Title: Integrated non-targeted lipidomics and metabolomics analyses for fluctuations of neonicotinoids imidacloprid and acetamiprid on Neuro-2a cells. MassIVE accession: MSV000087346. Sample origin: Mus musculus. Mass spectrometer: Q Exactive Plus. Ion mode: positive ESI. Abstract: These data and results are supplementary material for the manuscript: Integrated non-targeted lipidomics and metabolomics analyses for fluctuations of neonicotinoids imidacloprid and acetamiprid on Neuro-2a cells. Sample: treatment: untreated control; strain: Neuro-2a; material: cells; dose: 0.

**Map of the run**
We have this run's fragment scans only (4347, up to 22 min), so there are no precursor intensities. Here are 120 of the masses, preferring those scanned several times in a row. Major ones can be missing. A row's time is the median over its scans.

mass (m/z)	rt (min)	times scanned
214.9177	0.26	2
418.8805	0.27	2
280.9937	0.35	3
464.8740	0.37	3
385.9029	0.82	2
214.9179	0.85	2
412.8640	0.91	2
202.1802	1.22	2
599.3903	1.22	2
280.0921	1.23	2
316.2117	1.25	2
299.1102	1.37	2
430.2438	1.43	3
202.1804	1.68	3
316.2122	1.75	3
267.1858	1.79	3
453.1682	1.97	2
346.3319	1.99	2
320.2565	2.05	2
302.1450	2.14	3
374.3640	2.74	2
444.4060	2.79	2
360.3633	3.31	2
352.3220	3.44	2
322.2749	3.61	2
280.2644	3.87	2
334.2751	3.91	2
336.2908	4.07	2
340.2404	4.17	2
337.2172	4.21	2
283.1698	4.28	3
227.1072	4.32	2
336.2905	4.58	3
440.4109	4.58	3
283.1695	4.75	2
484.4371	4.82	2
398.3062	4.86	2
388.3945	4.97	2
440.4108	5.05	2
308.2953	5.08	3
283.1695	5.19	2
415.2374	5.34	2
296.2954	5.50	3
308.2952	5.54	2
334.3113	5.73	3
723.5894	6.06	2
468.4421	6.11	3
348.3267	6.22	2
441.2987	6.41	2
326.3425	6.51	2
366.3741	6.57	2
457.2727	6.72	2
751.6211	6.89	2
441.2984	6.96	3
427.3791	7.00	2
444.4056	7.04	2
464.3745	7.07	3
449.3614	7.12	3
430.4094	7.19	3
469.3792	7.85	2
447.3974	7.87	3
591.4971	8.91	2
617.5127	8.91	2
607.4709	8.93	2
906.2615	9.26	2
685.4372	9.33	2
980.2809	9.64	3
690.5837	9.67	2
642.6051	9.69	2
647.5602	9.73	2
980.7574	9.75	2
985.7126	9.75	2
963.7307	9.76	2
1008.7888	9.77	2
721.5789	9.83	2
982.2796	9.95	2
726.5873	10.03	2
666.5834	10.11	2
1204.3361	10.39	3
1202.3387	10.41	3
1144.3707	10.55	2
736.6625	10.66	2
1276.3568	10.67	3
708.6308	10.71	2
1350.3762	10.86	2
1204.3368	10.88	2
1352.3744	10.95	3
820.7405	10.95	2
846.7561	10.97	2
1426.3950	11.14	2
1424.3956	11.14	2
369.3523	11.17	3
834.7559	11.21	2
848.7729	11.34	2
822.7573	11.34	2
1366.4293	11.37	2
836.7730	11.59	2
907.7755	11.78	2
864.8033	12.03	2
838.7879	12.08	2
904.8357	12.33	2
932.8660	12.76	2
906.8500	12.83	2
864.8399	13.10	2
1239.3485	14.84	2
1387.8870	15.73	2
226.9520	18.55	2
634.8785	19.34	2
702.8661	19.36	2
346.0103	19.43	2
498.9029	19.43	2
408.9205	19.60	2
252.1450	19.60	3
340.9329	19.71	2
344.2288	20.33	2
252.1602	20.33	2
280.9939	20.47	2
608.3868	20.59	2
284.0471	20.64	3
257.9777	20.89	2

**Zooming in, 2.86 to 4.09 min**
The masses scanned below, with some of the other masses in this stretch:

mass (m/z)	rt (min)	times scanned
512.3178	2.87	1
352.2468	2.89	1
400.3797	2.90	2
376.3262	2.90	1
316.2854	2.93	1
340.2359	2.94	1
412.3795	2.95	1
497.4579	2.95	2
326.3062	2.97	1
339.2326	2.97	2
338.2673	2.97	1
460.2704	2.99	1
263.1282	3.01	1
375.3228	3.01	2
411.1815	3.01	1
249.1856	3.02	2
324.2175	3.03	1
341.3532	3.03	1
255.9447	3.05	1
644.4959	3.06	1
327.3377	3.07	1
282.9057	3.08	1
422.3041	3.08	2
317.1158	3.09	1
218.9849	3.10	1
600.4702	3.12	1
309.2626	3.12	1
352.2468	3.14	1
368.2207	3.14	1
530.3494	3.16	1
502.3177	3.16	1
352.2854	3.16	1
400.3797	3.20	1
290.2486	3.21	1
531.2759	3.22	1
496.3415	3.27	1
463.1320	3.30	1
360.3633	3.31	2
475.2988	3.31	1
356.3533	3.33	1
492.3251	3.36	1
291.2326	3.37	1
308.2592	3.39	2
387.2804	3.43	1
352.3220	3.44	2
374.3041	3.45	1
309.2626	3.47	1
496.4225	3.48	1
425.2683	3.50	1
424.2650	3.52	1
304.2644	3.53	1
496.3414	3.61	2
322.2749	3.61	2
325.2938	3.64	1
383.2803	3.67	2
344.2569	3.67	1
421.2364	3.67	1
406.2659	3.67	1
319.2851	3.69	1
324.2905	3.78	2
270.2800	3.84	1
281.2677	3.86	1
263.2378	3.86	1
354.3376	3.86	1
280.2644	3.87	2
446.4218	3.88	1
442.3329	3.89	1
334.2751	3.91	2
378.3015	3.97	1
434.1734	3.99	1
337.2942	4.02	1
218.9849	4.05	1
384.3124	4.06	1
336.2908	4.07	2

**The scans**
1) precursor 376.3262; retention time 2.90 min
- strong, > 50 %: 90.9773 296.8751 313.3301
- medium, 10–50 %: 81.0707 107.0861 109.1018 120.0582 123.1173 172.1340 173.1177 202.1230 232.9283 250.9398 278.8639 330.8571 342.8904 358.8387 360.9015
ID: Small ions: 172.1340 C9H18NO2+, 109.1018 C8H13+, 107.0861 C8H11+, 81.0707 C6H9+.

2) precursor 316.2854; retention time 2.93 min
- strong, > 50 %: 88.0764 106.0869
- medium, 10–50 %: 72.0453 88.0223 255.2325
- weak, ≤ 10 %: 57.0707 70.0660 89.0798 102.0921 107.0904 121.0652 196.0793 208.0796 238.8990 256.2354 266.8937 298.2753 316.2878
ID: [M+H]+ of C18H37NO3; probably N,N-bis(2-hydroxyethyl)tetradecanamide, CCCCCCCCCCCCCC(=O)N(CCO)CCO or a near isomer. Class: Fatty Acyls.
Peak formulas, by exact mass:
316.2878: C18H38NO3+ (precursor)
255.2325: C16H31O2+ loss of C2H7NO
106.0869: C4H12NO2+
88.0764: C4H10NO+
72.0453: C3H6NO+
70.0660: C4H8N+

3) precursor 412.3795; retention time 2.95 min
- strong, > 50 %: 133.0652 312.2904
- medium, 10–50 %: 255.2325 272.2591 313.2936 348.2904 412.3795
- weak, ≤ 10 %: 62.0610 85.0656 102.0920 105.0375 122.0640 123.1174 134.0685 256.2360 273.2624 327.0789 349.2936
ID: Best ion formula, uncertain: C25H50NO3+.
Peak formulas, by exact mass:
412.3795: C25H50NO3+ (precursor)
312.2904: C19H38NO2+
272.2591: C16H34NO2+
255.2325: C16H31O2+
133.0652: C9H9O+
102.0920: C5H12NO+
85.0656: C5H9O+
62.0610: C2H8NO+
Structure candidates for C25H49NO3 [M+H]+, most likely first:
0.16 CCCCCCCCCCCCCC(=O)OCCN1C(C)(C)CC(O)CC1(C)C (in silico)
0.84 none of these

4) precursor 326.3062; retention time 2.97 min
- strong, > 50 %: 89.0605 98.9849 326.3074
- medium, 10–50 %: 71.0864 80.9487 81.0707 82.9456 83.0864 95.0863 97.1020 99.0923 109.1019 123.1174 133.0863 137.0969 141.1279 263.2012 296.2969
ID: Likely formula C20H36O2 ([M+NH4]+, ion C20H40NO2+).
Peak formulas, by exact mass:
326.3074: C20H40NO2+ (precursor)
296.2969: C19H38NO+ loss of CH2O
141.1279: C9H17O+
137.0969: C9H13O+
109.1019: C8H13+
97.1020: C7H13+
95.0863: C7H11+
83.0864: C6H11+
81.0707: C6H9+
71.0864: C5H11+

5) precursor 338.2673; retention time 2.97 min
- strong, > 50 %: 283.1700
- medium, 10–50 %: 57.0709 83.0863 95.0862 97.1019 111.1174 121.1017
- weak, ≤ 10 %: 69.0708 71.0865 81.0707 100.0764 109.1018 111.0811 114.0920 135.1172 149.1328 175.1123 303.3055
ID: Comes out with scan 2, and together they fit one molecule, C18H37NO3, as [M+H]+ there and [M+Na]+ here. So this ion is probably C18H37NNaO3+.

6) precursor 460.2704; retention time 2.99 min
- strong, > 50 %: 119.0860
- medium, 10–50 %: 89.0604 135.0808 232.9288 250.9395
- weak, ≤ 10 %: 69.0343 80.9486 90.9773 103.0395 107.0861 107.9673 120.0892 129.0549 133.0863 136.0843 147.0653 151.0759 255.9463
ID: Small ions: 119.0860 C9H11+, 89.0604 C4H9O2+. Ranked ion formulas (unconfirmed): C26H38NO6+ 0.43. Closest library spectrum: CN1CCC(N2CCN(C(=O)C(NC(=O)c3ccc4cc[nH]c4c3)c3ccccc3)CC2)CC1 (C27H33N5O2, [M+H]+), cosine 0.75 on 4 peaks; too weak to name it.

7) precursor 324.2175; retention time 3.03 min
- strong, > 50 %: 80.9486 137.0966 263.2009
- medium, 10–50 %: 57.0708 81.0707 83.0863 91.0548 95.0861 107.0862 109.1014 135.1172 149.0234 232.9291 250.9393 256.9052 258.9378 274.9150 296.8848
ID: Best ion formula, uncertain: C18H30NO4+.
Peak formulas, by exact mass:
263.2009: C17H27O2+ loss of CH3NO2
149.0234: C8H5O3+
137.0966: C9H13O+
135.1172: C10H15+
109.1014: C8H13+
107.0862: C8H11+
95.0861: C7H11+
91.0548: C7H7+
83.0863: C6H11+
81.0707: C6H9+
57.0708: C4H9+

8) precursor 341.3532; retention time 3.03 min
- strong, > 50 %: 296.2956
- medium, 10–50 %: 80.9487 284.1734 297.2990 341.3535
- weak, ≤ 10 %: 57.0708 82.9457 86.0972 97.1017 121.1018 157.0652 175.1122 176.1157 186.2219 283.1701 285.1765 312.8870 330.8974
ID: Tentatively N-[3-(dimethylamino)propyl]hexadecanamide, CCCCCCCCCCCCCCCC(=O)NCCCN(C)C or a related isomer (C21H44N2O, [M+H]+).
Peak formulas, by exact mass:
341.3535: C21H45N2O+ (precursor)
296.2956: C19H38NO+ loss of C2H7N

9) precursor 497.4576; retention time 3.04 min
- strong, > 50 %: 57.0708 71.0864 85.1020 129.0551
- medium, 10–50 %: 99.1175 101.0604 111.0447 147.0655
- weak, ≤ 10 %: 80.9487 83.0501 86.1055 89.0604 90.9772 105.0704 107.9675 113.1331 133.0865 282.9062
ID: Ranked ion formulas (unconfirmed): C31H61O4+ 0.90. If right, neutral C31H60O4, [M+H]+. Assuming C31H61O4+: assigned product ions: 147.0655 C6H11O4+, 129.0551 C6H9O3+, 113.1331 C8H17+, 111.0447 C6H7O2+, 105.0704 C8H9+, 101.0604 C5H9O2+, 99.1175 C7H15+, 85.1020 C6H13+, 83.0501 C5H7O+, 71.0864 C5H11+, 57.0708 C4H9+.

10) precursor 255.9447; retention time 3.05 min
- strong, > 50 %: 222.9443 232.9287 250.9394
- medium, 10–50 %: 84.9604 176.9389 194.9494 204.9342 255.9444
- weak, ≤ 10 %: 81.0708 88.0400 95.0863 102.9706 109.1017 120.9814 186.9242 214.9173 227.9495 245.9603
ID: Likely inorganic or metal-containing ion.

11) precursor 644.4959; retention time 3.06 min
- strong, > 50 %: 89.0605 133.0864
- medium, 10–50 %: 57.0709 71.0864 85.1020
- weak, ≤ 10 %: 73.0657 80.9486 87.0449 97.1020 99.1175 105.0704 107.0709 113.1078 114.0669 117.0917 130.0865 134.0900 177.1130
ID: Tentatively CCCCCCCCCCCCOCCOCCOCCOCCOCCOCCOCCOCCOCCOCCO or a related isomer (C32H66O11, [M+NH4]+). Class: Organooxygen compounds.
Peak formulas, by exact mass:
177.1130: C8H17O4+
133.0864: C6H13O3+
117.0917: C6H13O2+
107.0709: C4H11O3+
105.0704: C8H9+
89.0605: C4H9O2+
87.0449: C4H7O2+
85.1020: C6H13+
73.0657: C4H9O+
71.0864: C5H11+
57.0709: C4H9+

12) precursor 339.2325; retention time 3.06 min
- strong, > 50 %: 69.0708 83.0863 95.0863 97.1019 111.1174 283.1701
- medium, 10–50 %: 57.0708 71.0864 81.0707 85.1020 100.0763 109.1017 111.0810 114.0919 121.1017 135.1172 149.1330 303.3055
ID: Precursor loses C4H8 to 283.1701. Small ions: 149.1330 C11H17+, 135.1172 C10H15+, 121.1017 C9H13+, 114.0919 C6H12NO+, 111.1174 C8H15+, 111.0810 C7H11O+, 109.1017 C8H13+, 100.0763 C5H10NO+, 97.1019 C7H13+, 95.0863 C7H11+, 85.1020 C6H13+, 83.0863 C6H11+, 81.0707 C6H9+, 71.0864 C5H11+, 69.0708 C5H9+, 57.0708 C4H9+.

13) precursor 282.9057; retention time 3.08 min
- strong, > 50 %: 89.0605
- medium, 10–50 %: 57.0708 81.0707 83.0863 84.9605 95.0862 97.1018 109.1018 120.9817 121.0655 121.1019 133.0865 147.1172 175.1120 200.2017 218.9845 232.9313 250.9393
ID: Small ions: 81.0707 C6H9+, 57.0708 C4H9+.

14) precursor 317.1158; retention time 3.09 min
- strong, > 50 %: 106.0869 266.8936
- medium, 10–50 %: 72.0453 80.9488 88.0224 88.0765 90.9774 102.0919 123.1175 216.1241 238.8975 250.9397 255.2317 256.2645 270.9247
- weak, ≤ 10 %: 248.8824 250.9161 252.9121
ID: Small ions: 106.0869 C4H12NO2+, 102.0919 C5H12NO+, 88.0765 C4H10NO+, 72.0453 C3H6NO+.

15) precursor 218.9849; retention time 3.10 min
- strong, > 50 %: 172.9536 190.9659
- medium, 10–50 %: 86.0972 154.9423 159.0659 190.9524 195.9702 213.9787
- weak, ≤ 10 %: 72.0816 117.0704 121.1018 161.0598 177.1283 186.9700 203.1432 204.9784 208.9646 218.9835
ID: Likely iron adduct ion: FeC8H7N2O2+.

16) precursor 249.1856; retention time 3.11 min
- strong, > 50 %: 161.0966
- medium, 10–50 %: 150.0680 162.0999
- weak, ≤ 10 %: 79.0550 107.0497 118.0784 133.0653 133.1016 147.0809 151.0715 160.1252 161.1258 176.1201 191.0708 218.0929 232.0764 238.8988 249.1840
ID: Likely formula C16H24O2 ([M+H]+, ion C16H25O2+).
Peak formulas, by exact mass:
249.1840: C16H25O2+ (precursor)
161.0966: C11H13O+ loss of C5H12O
150.0680: C9H10O2+•

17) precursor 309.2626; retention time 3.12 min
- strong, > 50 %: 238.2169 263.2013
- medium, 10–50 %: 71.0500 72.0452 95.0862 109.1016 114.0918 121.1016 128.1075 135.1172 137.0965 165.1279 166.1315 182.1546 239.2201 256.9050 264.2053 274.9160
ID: Ion formula C19H34NO2+; adduct and structure open. What was isolated is the M+1 isotope of that ion.

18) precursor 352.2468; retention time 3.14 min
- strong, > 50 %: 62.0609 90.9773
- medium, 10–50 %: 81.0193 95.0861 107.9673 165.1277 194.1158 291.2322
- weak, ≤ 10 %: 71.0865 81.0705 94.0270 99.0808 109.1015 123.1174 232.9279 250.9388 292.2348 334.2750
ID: Small ions: 109.1015 C8H13+, 99.0808 C6H11O+, 95.0861 C7H11+, 81.0705 C6H9+, 71.0865 C5H11+, 62.0609 C2H8NO+.

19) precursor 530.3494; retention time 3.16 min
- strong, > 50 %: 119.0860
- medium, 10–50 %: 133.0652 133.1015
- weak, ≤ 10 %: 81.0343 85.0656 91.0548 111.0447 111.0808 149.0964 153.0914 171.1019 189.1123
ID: Ranked ion formulas (unconfirmed): C31H48NO6+ 0.81. Assuming C31H48NO6+: assigned product ions: 133.1015 C10H13+, 133.0652 C9H9O+, 119.0860 C9H11+.

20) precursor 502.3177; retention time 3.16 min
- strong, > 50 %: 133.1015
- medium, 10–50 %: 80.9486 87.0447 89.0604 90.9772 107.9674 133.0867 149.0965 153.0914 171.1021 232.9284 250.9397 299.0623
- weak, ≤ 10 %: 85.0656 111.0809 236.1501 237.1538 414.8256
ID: [M+NH4]+ of C29H40O6, probably CCCc1ccc(C2OC(C(O)CO)C3OC(c4ccc(CCC)cc4)OC(CCC)C3O2)cc1.
Peak formulas, by exact mass:
236.1501: C10H22NO5+
171.1021: C9H15O3+
153.0914: C9H13O2+
149.0965: C10H13O+
133.1015: C10H13+
111.0809: C7H11O+
87.0447: C4H7O2+
85.0656: C5H9O+
Structure candidates for C29H40O6 [M+NH4]+, most likely first:
0.84 CCCc1ccc(C2OC(C(O)CO)C3OC(c4ccc(CCC)cc4)OC(CCC)C3O2)cc1
0.16 none of these

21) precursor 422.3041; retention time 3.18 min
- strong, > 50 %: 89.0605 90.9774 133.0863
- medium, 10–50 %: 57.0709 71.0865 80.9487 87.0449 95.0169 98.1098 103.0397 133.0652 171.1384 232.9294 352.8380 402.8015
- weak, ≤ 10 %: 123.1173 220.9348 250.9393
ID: Ion formula C23H45KNO3+; adduct and structure open. Another ion of the same compound would help confirm this.
Peak formulas, by exact mass:
171.1384: C10H19O2+
133.0652: C9H9O+
103.0397: C4H7O3+
87.0449: C4H7O2+
71.0865: C5H11+
57.0709: C4H9+

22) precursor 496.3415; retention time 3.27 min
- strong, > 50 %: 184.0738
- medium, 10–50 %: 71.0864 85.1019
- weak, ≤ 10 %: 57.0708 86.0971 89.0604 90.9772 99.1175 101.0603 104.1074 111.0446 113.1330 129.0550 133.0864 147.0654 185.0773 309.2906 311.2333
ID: Ion formula C24H51NO7P+; adduct and structure open. Class: Glycerophospholipids.
Peak formulas, by exact mass:
184.0738: C5H15NO4P+
147.0654: C6H11O4+
129.0550: C6H9O3+
101.0603: C5H9O2+
85.1019: C6H13+
71.0864: C5H11+
57.0708: C4H9+

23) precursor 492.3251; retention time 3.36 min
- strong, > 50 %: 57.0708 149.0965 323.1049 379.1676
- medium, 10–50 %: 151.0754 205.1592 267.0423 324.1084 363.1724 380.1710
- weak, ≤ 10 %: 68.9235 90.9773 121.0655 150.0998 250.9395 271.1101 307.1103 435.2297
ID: Best ion formula, uncertain: C28H47NO4P+.

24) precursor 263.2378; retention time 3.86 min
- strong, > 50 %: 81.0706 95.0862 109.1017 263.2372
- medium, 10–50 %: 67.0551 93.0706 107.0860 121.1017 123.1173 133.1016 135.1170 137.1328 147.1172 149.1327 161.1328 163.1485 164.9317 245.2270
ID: Ion formula C18H31O+; adduct and structure open. Class: Fatty Acyls.
Peak formulas, by exact mass:
263.2372: C18H31O+ (precursor)
245.2270: C18H29+ loss of H2O
163.1485: C12H19+
161.1328: C12H17+
149.1327: C11H17+
147.1172: C11H15+
137.1328: C10H17+
135.1170: C10H15+
133.1016: C10H13+
121.1017: C9H13+
109.1017: C8H13+
107.0860: C8H11+
95.0862: C7H11+
93.0706: C7H9+
81.0706: C6H9+
67.0551: C5H7+

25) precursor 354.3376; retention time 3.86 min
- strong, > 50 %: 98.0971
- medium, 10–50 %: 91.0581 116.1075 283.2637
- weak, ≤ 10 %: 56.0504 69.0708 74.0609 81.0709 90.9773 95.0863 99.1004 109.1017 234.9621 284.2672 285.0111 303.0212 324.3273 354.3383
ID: Likely formula C22H43NO2 ([M+H]+, ion C22H44NO2+).
Peak formulas, by exact mass:
354.3383: C22H44NO2+ (precursor)
324.3273: C21H42NO+ loss of CH2O
283.2637: C18H35O2+ loss of C4H9N
116.1075: C6H14NO+
109.1017: C8H13+
98.0971: C6H12N+
95.0863: C7H11+
81.0709: C6H9+
74.0609: C3H8NO+
56.0504: C3H6N+

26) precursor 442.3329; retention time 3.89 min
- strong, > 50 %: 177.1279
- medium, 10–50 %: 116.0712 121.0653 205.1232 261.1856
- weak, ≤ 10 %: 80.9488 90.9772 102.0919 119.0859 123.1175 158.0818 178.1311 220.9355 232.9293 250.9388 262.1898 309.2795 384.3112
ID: Likely formula C28H40O3 ([M+NH4]+, ion C28H44NO3+).
Peak formulas, by exact mass:
309.2795: C20H37O2+
261.1856: C17H25O2+
205.1232: C13H17O2+
177.1279: C12H17O+
121.0653: C8H9O+
119.0859: C9H11+

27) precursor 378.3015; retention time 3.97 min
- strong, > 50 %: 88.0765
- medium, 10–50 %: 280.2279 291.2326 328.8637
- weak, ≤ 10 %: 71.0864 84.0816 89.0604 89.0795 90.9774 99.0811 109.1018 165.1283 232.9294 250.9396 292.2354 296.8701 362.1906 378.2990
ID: Ion formula C23H40NO3+; adduct and structure open.
Peak formulas, by exact mass:
378.2990: C23H40NO3+ (precursor)
291.2326: C19H31O2+ loss of C4H9NO
280.2279: C17H30NO2+ loss of C6H10O
99.0811: C6H11O+
88.0765: C4H10NO+
71.0864: C5H11+

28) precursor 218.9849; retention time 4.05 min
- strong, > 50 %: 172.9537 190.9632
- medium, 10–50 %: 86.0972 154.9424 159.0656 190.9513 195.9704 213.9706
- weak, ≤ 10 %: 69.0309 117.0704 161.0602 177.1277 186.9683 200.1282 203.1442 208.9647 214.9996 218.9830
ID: Likely iron adduct ion: FeC8H7N2O2+.

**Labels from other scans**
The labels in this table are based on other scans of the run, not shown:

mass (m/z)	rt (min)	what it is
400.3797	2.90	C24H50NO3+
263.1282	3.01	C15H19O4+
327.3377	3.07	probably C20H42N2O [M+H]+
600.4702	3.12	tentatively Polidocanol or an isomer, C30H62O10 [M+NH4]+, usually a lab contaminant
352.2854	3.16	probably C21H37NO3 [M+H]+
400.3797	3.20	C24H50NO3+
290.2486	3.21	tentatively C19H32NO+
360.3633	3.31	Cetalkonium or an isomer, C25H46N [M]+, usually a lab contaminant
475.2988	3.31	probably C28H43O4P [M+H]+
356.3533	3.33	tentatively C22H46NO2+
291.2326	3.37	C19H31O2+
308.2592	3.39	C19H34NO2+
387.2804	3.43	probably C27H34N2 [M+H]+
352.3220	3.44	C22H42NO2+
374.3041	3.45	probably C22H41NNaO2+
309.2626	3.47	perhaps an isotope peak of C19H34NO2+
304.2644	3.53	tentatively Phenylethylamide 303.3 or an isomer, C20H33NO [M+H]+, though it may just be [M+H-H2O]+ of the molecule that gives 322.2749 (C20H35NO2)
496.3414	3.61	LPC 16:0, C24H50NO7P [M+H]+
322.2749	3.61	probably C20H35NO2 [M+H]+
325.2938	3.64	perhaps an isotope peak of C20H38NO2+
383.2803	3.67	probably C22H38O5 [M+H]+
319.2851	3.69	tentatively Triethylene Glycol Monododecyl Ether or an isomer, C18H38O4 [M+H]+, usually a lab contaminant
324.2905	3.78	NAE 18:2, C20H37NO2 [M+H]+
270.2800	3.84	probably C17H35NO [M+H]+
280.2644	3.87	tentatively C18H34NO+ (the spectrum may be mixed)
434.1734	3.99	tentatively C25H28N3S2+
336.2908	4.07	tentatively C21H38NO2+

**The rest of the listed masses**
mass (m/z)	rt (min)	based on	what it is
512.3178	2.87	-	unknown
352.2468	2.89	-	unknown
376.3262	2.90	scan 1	unknown
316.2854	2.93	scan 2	likely N,N-bis(2-hydroxyethyl)tetradecanamide or an isomer, C18H37NO3 [M+H]+, usually a lab contaminant
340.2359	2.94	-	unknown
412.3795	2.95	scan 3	tentatively C25H50NO3+
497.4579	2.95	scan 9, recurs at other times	unknown (perhaps background, or a peak's tail)
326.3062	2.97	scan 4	probably C20H36O2 [M+NH4]+
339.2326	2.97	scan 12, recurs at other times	unknown (perhaps background, or a peak's tail)
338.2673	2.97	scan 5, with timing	probably [M+Na]+ of the molecule that gives 316.2854 (likely N,N-bis(2-hydroxyethyl)tetradecanamide or an isomer), usually a lab contaminant
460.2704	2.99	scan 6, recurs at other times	unknown (perhaps background, or a peak's tail)
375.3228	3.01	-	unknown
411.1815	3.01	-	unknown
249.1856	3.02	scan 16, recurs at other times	probably C16H24O2 [M+H]+ (perhaps background, or a peak's tail)
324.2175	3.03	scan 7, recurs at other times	tentatively C18H30NO4+ (perhaps background, or a peak's tail)
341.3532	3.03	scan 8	tentatively N-[3-(dimethylamino)propyl]hexadecanamide or an isomer, C21H44N2O [M+H]+, usually a lab contaminant
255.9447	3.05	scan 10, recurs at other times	probably an inorganic or metal-containing ion (perhaps background, or a peak's tail)
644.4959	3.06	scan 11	tentatively CCCCCCCCCCCCOCCOCCOCCOCCOCCOCCOCCOCCOCCOCCO or an isomer, C32H66O11 [M+NH4]+, usually a lab contaminant
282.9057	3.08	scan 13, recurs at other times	unknown (perhaps background, or a peak's tail)
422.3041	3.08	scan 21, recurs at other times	probably C23H45KNO3+ (perhaps background, or a peak's tail)
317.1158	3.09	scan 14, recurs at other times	unknown (perhaps background, or a peak's tail)
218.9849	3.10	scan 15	probably an iron adduct ion
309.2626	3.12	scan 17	perhaps an isotope peak of C19H34NO2+
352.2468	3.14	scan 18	unknown
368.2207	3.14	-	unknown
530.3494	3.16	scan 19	unknown
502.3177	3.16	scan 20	likely CCCc1ccc(C2OC(C(O)CO)C3OC(c4ccc(CCC)cc4)OC(CCC)C3O2)cc1, C29H40O6 [M+NH4]+
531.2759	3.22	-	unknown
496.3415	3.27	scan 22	C24H51NO7P+
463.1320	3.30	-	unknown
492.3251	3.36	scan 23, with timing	probably [M+NH4]+ of the molecule that gives 475.2988 (C28H43O4P)
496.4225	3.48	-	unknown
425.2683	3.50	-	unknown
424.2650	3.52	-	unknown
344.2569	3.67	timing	probably [M+Na]+ of the molecule that gives 322.2749 (C20H35NO2)
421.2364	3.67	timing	probably [M+K]+ of the molecule that gives 383.2803 (C22H38O5)
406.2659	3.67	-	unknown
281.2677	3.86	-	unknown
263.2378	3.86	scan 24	C18H31O+
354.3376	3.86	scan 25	probably C22H43NO2 [M+H]+
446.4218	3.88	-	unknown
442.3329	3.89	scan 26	probably C28H40O3 [M+NH4]+
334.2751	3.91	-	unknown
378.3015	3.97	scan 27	C23H40NO3+
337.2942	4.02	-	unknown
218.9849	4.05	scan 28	probably an iron adduct ion
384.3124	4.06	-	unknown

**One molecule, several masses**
- At 2.93 min, 2 masses probably come from one molecule, likely N,N-bis(2-hydroxyethyl)tetradecanamide or an isomer (C18H37NO3), usually a lab contaminant: 316.2854 [M+H]+ and 338.2673 [M+Na]+.
- At 3.31 min, 2 masses probably come from one molecule, C28H43O4P: 475.2988 [M+H]+ and 492.3251 [M+NH4]+.
- At 3.61 min, 2 masses probably come from one molecule, C20H35NO2: 322.2749 [M+H]+ and 344.2569 [M+Na]+.
- At 3.67 min, 2 masses probably come from one molecule, C22H38O5: 383.2803 [M+H]+ and 421.2364 [M+K]+.